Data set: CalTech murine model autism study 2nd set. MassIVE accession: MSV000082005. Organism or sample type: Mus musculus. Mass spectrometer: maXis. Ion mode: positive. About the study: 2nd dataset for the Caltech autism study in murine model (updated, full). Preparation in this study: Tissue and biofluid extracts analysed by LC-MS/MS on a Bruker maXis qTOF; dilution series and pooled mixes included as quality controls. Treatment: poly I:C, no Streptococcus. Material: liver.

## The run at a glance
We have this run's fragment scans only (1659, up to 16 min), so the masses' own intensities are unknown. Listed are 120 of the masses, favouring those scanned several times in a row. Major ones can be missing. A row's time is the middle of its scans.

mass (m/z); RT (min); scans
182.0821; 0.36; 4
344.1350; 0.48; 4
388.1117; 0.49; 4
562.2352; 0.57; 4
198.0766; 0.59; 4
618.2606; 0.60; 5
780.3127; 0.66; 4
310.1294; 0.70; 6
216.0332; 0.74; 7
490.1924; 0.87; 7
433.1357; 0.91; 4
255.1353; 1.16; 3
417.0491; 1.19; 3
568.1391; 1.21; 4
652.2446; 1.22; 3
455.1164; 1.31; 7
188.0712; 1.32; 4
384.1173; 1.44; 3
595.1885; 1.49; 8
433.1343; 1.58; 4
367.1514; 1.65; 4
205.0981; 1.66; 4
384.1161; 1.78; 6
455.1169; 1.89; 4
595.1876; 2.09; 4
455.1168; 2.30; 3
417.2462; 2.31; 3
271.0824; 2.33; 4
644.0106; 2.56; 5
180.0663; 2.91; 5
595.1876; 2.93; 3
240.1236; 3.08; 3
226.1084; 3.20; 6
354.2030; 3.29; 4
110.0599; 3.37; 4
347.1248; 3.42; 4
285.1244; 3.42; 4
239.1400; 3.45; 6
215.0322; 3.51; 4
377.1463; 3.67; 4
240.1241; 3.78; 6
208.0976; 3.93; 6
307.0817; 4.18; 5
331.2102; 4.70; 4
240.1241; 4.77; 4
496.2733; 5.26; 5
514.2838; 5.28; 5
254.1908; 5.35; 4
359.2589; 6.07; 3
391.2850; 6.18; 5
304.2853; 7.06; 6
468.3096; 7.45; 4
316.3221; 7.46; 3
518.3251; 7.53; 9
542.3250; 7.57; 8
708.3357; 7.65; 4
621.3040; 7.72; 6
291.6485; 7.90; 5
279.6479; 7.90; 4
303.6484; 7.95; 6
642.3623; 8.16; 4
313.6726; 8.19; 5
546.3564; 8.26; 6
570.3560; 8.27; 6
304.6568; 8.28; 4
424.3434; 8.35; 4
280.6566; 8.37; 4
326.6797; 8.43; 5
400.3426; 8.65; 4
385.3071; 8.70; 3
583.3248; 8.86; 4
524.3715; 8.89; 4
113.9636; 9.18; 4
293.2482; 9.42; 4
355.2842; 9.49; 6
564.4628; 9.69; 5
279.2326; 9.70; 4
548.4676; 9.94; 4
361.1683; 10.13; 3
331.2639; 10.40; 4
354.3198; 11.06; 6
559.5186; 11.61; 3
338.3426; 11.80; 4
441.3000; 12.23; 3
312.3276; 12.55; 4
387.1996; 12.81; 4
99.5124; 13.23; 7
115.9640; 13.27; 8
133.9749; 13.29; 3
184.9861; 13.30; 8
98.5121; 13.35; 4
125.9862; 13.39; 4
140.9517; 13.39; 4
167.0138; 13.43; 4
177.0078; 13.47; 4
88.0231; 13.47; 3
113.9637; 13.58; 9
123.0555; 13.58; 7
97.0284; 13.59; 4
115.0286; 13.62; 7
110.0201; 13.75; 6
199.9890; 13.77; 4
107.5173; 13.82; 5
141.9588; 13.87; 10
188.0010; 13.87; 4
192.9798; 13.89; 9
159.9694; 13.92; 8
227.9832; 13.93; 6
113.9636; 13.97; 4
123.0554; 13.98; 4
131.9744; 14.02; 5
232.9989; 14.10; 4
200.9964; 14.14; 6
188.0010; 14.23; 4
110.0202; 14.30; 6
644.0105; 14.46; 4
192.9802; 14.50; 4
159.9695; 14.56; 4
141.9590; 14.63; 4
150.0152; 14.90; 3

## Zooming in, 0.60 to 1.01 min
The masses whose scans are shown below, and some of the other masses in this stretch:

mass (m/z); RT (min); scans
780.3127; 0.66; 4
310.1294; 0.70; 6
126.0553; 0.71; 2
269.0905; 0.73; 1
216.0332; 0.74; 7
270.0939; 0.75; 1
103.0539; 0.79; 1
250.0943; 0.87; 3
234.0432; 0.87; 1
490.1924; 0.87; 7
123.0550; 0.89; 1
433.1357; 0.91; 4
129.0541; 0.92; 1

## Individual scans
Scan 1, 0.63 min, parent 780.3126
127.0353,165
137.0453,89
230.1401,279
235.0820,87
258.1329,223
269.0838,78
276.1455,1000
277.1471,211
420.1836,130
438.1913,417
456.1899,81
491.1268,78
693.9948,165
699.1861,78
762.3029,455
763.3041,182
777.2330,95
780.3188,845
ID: Ion C30H54NO22+, likely [M+H]+ of C30H53NO22; structure open. Class: Organooxygen compounds.
Assigned peaks:
  m/z 780.3188 C30H54NO22+ (precursor)
  m/z 762.3029 C30H52NO21+ (loss of H2O)
  m/z 491.1268 C16H27O17+
  m/z 420.1836 C25H26NO5+
  m/z 276.1455 C12H22NO6+
  m/z 258.1329 C12H20NO5+
  m/z 235.0820 C9H15O7+
  m/z 230.1401 C11H20NO4+
  m/z 137.0453 C4H9O5+

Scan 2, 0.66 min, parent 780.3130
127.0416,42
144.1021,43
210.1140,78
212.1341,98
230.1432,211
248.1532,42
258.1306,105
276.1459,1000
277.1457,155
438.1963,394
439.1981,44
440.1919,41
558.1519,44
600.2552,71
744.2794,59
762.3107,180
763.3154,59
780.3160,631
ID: Ion C30H54NO22+, likely [M+H]+ of C30H53NO22; structure open. Class: Organooxygen compounds.
Assigned peaks:
  m/z 780.3160 C30H54NO22+ (precursor)
  m/z 762.3107 C30H52NO21+ (loss of H2O)
  m/z 600.2552 C24H42NO16+ (loss of C6H12O6)
  m/z 558.1519 C16H32NO20+
  m/z 438.1963 C18H32NO11+
  m/z 277.1457 C16H21O4+
  m/z 276.1459 C12H22NO6+
  m/z 210.1140 C11H16NO3+
  m/z 144.1021 C7H14NO2+

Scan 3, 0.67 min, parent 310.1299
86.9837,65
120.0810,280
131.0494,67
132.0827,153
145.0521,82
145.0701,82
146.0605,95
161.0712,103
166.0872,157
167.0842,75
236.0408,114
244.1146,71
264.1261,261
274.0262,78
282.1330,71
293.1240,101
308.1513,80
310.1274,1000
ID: Ion formula C15H20NO6+; adduct and structure open. This scan alone may not settle the call.

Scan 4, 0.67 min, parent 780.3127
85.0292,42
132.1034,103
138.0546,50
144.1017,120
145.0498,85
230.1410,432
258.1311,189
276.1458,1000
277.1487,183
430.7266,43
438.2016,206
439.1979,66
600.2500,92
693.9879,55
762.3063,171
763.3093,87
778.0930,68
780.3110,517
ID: Ion C30H54NO22+, likely [M+H]+ of C30H53NO22; structure open. Class: Organooxygen compounds.
Assigned peaks:
  m/z 780.3110 C30H54NO22+ (precursor)
  m/z 762.3063 C30H52NO21+ (loss of H2O)
  m/z 600.2500 C24H42NO16+ (loss of C6H12O6)
  m/z 438.2016 C18H32NO11+
  m/z 276.1458 C12H22NO6+
  m/z 230.1410 C11H20NO4+
  m/z 145.0498 C6H9O4+
  m/z 144.1017 C7H14NO2+
  m/z 138.0546 C7H8NO2+
  m/z 132.1034 C6H14NO2+
  m/z 85.0292 C4H5O2+

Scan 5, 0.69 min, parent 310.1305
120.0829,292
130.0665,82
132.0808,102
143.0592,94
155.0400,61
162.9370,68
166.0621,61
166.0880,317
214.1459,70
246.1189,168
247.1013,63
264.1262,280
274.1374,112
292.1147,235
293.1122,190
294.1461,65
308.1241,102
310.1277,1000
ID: Tentative composition C15H20NO6+.

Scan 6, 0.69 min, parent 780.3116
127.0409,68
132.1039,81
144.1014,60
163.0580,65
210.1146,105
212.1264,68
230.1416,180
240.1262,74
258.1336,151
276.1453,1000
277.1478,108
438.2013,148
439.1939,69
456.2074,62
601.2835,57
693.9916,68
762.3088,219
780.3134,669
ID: Ion C30H54NO22+, likely [M+H]+ of C30H53NO22; structure open. Class: Organooxygen compounds.
Assigned peaks:
  m/z 780.3134 C30H54NO22+ (precursor)
  m/z 762.3088 C30H52NO21+ (loss of H2O)
  m/z 601.2835 C29H45O13+
  m/z 456.2074 C18H34NO12+
  m/z 438.2013 C18H32NO11+
  m/z 276.1453 C12H22NO6+
  m/z 258.1336 C12H20NO5+
  m/z 210.1146 C11H16NO3+
  m/z 144.1014 C7H14NO2+

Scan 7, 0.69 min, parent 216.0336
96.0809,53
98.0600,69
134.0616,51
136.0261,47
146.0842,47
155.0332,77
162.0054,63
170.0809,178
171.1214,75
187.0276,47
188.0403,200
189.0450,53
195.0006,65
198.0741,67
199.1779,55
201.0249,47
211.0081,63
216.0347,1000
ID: Tentative composition C8H10NO4S+. This scan alone may not settle the call.

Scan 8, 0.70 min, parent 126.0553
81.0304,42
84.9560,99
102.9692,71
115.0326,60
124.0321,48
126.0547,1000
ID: Tentative composition C6H8NO2+.

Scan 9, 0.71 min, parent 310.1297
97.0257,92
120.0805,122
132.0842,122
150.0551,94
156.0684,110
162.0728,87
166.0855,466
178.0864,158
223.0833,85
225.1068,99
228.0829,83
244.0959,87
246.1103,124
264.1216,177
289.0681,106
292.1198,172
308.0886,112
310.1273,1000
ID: Tentative composition C15H20NO6+.
Assigned peaks:
  m/z 310.1273 C15H20NO6+ (precursor)
  m/z 292.1198 C15H18NO5+ (loss of H2O)
  m/z 264.1216 C14H18NO4+ (loss of CH2O2)
  m/z 244.0959 C14H14NO3+
  m/z 178.0864 C10H12NO2+ (loss of C5H8O4)
  m/z 166.0855 C9H12NO2+ (loss of C6H8O4)
  m/z 150.0551 C8H8NO2+ (loss of C7H12O4)
  m/z 120.0805 C8H10N+ (loss of C7H10O6)

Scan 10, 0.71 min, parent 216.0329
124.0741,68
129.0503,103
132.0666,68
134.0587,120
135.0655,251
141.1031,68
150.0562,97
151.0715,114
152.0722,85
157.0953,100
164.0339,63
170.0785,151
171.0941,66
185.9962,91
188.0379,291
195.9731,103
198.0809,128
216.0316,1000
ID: Ion C8H10NO4S+, likely [M+H]+ of C8H9NO4S; structure open.

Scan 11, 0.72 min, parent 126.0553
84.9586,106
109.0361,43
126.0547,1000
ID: Tentative composition C6H8NO2+. This scan alone may not settle the call.

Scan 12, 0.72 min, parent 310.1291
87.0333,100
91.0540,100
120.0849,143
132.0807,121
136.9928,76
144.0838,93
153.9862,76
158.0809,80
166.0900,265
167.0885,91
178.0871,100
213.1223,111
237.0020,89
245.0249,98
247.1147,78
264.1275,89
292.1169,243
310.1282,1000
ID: Tentative composition C15H20NO6+.

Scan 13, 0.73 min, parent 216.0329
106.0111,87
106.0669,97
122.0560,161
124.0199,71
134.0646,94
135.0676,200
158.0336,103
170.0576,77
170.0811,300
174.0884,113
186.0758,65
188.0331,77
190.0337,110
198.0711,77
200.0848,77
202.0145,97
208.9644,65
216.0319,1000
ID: Tentative composition C8H10NO4S+. This scan alone may not settle the call.

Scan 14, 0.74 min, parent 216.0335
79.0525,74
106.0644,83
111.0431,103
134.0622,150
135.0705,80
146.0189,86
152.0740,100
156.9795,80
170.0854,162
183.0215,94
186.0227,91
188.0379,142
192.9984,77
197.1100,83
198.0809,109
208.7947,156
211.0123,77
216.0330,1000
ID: Tentative composition C8H10NO4S+. This scan alone may not settle the call.

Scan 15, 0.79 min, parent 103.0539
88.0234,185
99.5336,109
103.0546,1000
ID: Tentative composition C8H7+. This scan alone may not settle the call.

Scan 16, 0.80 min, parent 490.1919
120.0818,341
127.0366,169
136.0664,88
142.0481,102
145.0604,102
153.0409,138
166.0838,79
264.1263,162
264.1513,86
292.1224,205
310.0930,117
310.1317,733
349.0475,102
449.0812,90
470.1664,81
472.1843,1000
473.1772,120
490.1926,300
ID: Tentative composition C21H32NO12+.
Candidates for C21H31NO12 [M+H]+, with the chance of each:
  NC(Cc1ccccc1)C(=O)OCC1OC(OC2C(CO)OC(O)C(O)C2O)C(O)C(O)C1O, p=19%
  NC(Cc1ccccc1)C(=O)OCC1OC(O)C(O)C(O)C1OC1OC(CO)C(O)C(O)C1O, p=16%
  NC(Cc1ccccc1)C(=O)OC1C(O)C(CO)OC(OC2C(CO)OC(O)C(O)C2O)C1O, p=8%
  NC(Cc1ccccc1)C(=O)C1(O)OC(CO)C(OC2OC(CO)C(O)C(O)C2O)C(O)C1O, p=4%
  none of these, p=53%
Assigned peaks:
  m/z 490.1926 C21H32NO12+ (precursor)
  m/z 472.1843 C21H30NO11+ (loss of H2O)
  m/z 310.1317 C15H20NO6+ (loss of C6H12O6)
  m/z 310.0930 C14H16NO7+ (loss of C7H16O5)
  m/z 153.0409 C4H9O6+
  m/z 120.0818 C8H10N+

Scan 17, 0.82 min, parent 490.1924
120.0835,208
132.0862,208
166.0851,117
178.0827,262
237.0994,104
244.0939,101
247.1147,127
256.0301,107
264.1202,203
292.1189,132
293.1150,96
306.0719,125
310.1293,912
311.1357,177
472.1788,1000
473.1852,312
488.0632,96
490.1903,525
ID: Tentative composition C21H32NO12+.
Assigned peaks:
  m/z 490.1903 C21H32NO12+ (precursor)
  m/z 472.1788 C21H30NO11+ (loss of H2O)
  m/z 311.1357 C12H23O9+ (loss of C9H9NO3)
  m/z 310.1293 C15H20NO6+ (loss of C6H12O6)
  m/z 292.1189 C15H18NO5+ (loss of C6H14O7)
  m/z 256.0301 C6H10NO10+

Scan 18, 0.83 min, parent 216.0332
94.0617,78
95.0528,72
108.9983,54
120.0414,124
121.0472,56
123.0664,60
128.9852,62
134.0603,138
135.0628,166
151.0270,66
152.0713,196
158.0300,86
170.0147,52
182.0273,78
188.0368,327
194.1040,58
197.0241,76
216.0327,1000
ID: Ion C8H10NO4S+, likely [M+H]+ of C8H9NO4S; structure open.

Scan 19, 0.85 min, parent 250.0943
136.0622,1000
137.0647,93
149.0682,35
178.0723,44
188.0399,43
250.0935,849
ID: Ion C10H12N5O3+, likely [M+H]+ of C10H11N5O3; structure open. This scan alone may not settle the call.
Assigned peaks:
  m/z 250.0935 C10H12N5O3+ (precursor)
  m/z 178.0723 C7H8N5O+ (loss of C3H4O2)
  m/z 136.0622 C5H6N5+ (loss of C5H6O3)

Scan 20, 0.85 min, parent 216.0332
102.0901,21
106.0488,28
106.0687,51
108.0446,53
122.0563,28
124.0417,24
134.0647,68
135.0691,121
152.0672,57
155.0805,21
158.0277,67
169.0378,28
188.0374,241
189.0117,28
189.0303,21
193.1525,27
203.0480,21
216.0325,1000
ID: Ion C8H10NO4S+, likely [M+H]+ of C8H9NO4S; structure open.
Assigned peaks:
  m/z 216.0325 C8H10NO4S+ (precursor)
  m/z 188.0374 C7H10NO3S+ (loss of CO)
  m/z 158.0277 C6H8NO2S+ (loss of C2H2O2)
  m/z 108.0446 C6H6NO+ (loss of C2H4O3S)

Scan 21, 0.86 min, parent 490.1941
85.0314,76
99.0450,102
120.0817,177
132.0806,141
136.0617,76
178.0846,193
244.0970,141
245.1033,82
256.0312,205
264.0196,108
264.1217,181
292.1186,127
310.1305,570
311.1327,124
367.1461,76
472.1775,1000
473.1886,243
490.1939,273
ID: Tentative composition C21H32NO12+. This scan alone may not settle the call.
Candidates for C21H31NO12 [M+H]+, with the chance of each:
  NC(Cc1ccccc1)C(=O)OCC1OC(OC2C(CO)OC(O)C(O)C2O)C(O)C(O)C1O, p=14%
  NC(Cc1ccccc1)C(=O)OCC1OC(O)C(O)C(O)C1OC1OC(CO)C(O)C(O)C1O, p=11%
  NC(Cc1ccccc1)C(=O)OC1C(O)C(CO)OC(OC2C(CO)OC(O)C(O)C2O)C1O, p=6%
  NC(Cc1ccccc1)C(=O)C1(O)OC(CO)C(OC2OC(CO)C(O)C(O)C2O)C(O)C1O, p=3%
  none of these, p=66%
Assigned peaks:
  m/z 490.1939 C21H32NO12+ (precursor)
  m/z 310.1305 C15H20NO6+ (loss of C6H12O6)
  m/z 292.1186 C15H18NO5+ (loss of C6H14O7)
  m/z 256.0312 C6H10NO10+
  m/z 245.1033 C11H17O6+
  m/z 244.0970 C14H14NO3+
  m/z 136.0617 C4H10NO4+
  m/z 132.0806 C9H10N+
  m/z 120.0817 C8H10N+
  m/z 99.0450 C5H7O2+

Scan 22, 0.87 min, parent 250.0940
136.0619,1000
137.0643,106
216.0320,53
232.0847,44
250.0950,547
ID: Ion formula C10H12N5O3+; adduct and structure open.
Assigned peaks:
  m/z 250.0950 C10H12N5O3+ (precursor)
  m/z 232.0847 C10H10N5O2+ (loss of H2O)
  m/z 136.0619 C5H6N5+ (loss of C5H6O3)

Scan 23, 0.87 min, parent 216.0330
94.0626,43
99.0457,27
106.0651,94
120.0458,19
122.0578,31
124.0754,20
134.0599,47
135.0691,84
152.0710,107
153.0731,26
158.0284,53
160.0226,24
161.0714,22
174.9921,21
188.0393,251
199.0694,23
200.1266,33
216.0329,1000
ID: Ion C8H10NO4S+, likely [M+H]+ of C8H9NO4S; structure open.
Assigned peaks:
  m/z 216.0329 C8H10NO4S+ (precursor)
  m/z 188.0393 C7H10NO3S+ (loss of CO)
  m/z 158.0284 C6H8NO2S+ (loss of C2H2O2)
  m/z 152.0710 C8H10NO2+ (loss of O2S)
  m/z 134.0599 C8H8NO+ (loss of H2O3S)
  m/z 124.0754 C7H10NO+ (loss of CO3S)
  m/z 120.0458 C7H6NO+ (loss of CH4O3S)
  m/z 106.0651 C7H8N+ (loss of CH2O4S)

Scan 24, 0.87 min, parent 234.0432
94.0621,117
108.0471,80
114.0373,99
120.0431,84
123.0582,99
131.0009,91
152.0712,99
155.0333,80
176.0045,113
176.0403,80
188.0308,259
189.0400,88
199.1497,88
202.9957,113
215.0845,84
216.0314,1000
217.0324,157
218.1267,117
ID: Tentative composition C8H12NO5S+. Another ion of the same compound would help confirm this.
Assigned peaks:
  m/z 216.0314 C8H10NO4S+ (loss of H2O)
  m/z 155.0333 C7H7O4+ (loss of CH5NOS)
  m/z 152.0712 C8H10NO2+ (loss of H2O3S)
  m/z 114.0373 C5H8NS+ (loss of C3H4O5)

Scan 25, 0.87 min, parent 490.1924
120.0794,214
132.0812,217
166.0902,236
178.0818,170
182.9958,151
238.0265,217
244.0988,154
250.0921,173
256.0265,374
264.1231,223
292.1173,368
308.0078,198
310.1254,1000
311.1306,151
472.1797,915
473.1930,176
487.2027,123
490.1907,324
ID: Tentative composition C21H32NO12+.
Assigned peaks:
  m/z 490.1907 C21H32NO12+ (precursor)
  m/z 472.1797 C21H30NO11+ (loss of H2O)
  m/z 292.1173 C15H18NO5+ (loss of C6H14O7)
  m/z 264.1231 C14H18NO4+
  m/z 250.0921 C9H16NO7+
  m/z 244.0988 C14H14NO3+
  m/z 132.0812 C9H10N+

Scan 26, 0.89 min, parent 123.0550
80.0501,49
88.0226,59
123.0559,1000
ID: Tentative composition C6H7N2O+. This scan alone may not settle the call.

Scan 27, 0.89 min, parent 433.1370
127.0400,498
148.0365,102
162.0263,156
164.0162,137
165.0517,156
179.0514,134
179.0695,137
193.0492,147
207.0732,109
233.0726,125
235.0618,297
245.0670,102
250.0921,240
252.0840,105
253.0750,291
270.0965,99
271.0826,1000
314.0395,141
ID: Tentative composition C18H25O12+. This scan alone may not settle the call.
Assigned peaks:
  m/z 271.0826 C12H15O7+ (loss of C6H10O5)
  m/z 245.0670 C10H13O7+ (loss of C8H12O5)
  m/z 235.0618 C12H11O5+ (loss of C6H14O7)
  m/z 193.0492 C10H9O4+
  m/z 179.0695 C10H11O3+
  m/z 127.0400 C6H7O3+

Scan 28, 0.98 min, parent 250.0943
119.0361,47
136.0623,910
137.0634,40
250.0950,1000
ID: Ion formula C10H12N5O3+; adduct and structure open.
Assigned peaks:
  m/z 250.0950 C10H12N5O3+ (precursor)
  m/z 136.0623 C5H6N5+ (loss of C5H6O3)
  m/z 119.0361 C5H3N4+ (loss of C5H9NO3)

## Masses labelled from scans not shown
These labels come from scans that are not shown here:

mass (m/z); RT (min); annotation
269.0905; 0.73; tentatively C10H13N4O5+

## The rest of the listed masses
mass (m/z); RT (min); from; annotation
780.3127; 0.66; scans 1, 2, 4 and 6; probably C30H53NO22 [M+H]+
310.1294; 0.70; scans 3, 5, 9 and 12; probably C15H20NO6+
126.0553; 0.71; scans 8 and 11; tentatively C6H8NO2+
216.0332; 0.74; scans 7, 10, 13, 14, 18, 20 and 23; probably C8H9NO4S [M+H]+
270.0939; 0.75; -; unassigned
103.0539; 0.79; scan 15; tentatively C8H7+
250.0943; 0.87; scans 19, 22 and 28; probably C10H11N5O3 [M+H]+
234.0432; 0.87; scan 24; tentatively C8H12NO5S+
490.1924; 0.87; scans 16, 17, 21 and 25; tentatively C21H32NO12+
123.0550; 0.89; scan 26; tentatively C6H7N2O+
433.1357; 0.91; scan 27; tentatively C18H25O12+
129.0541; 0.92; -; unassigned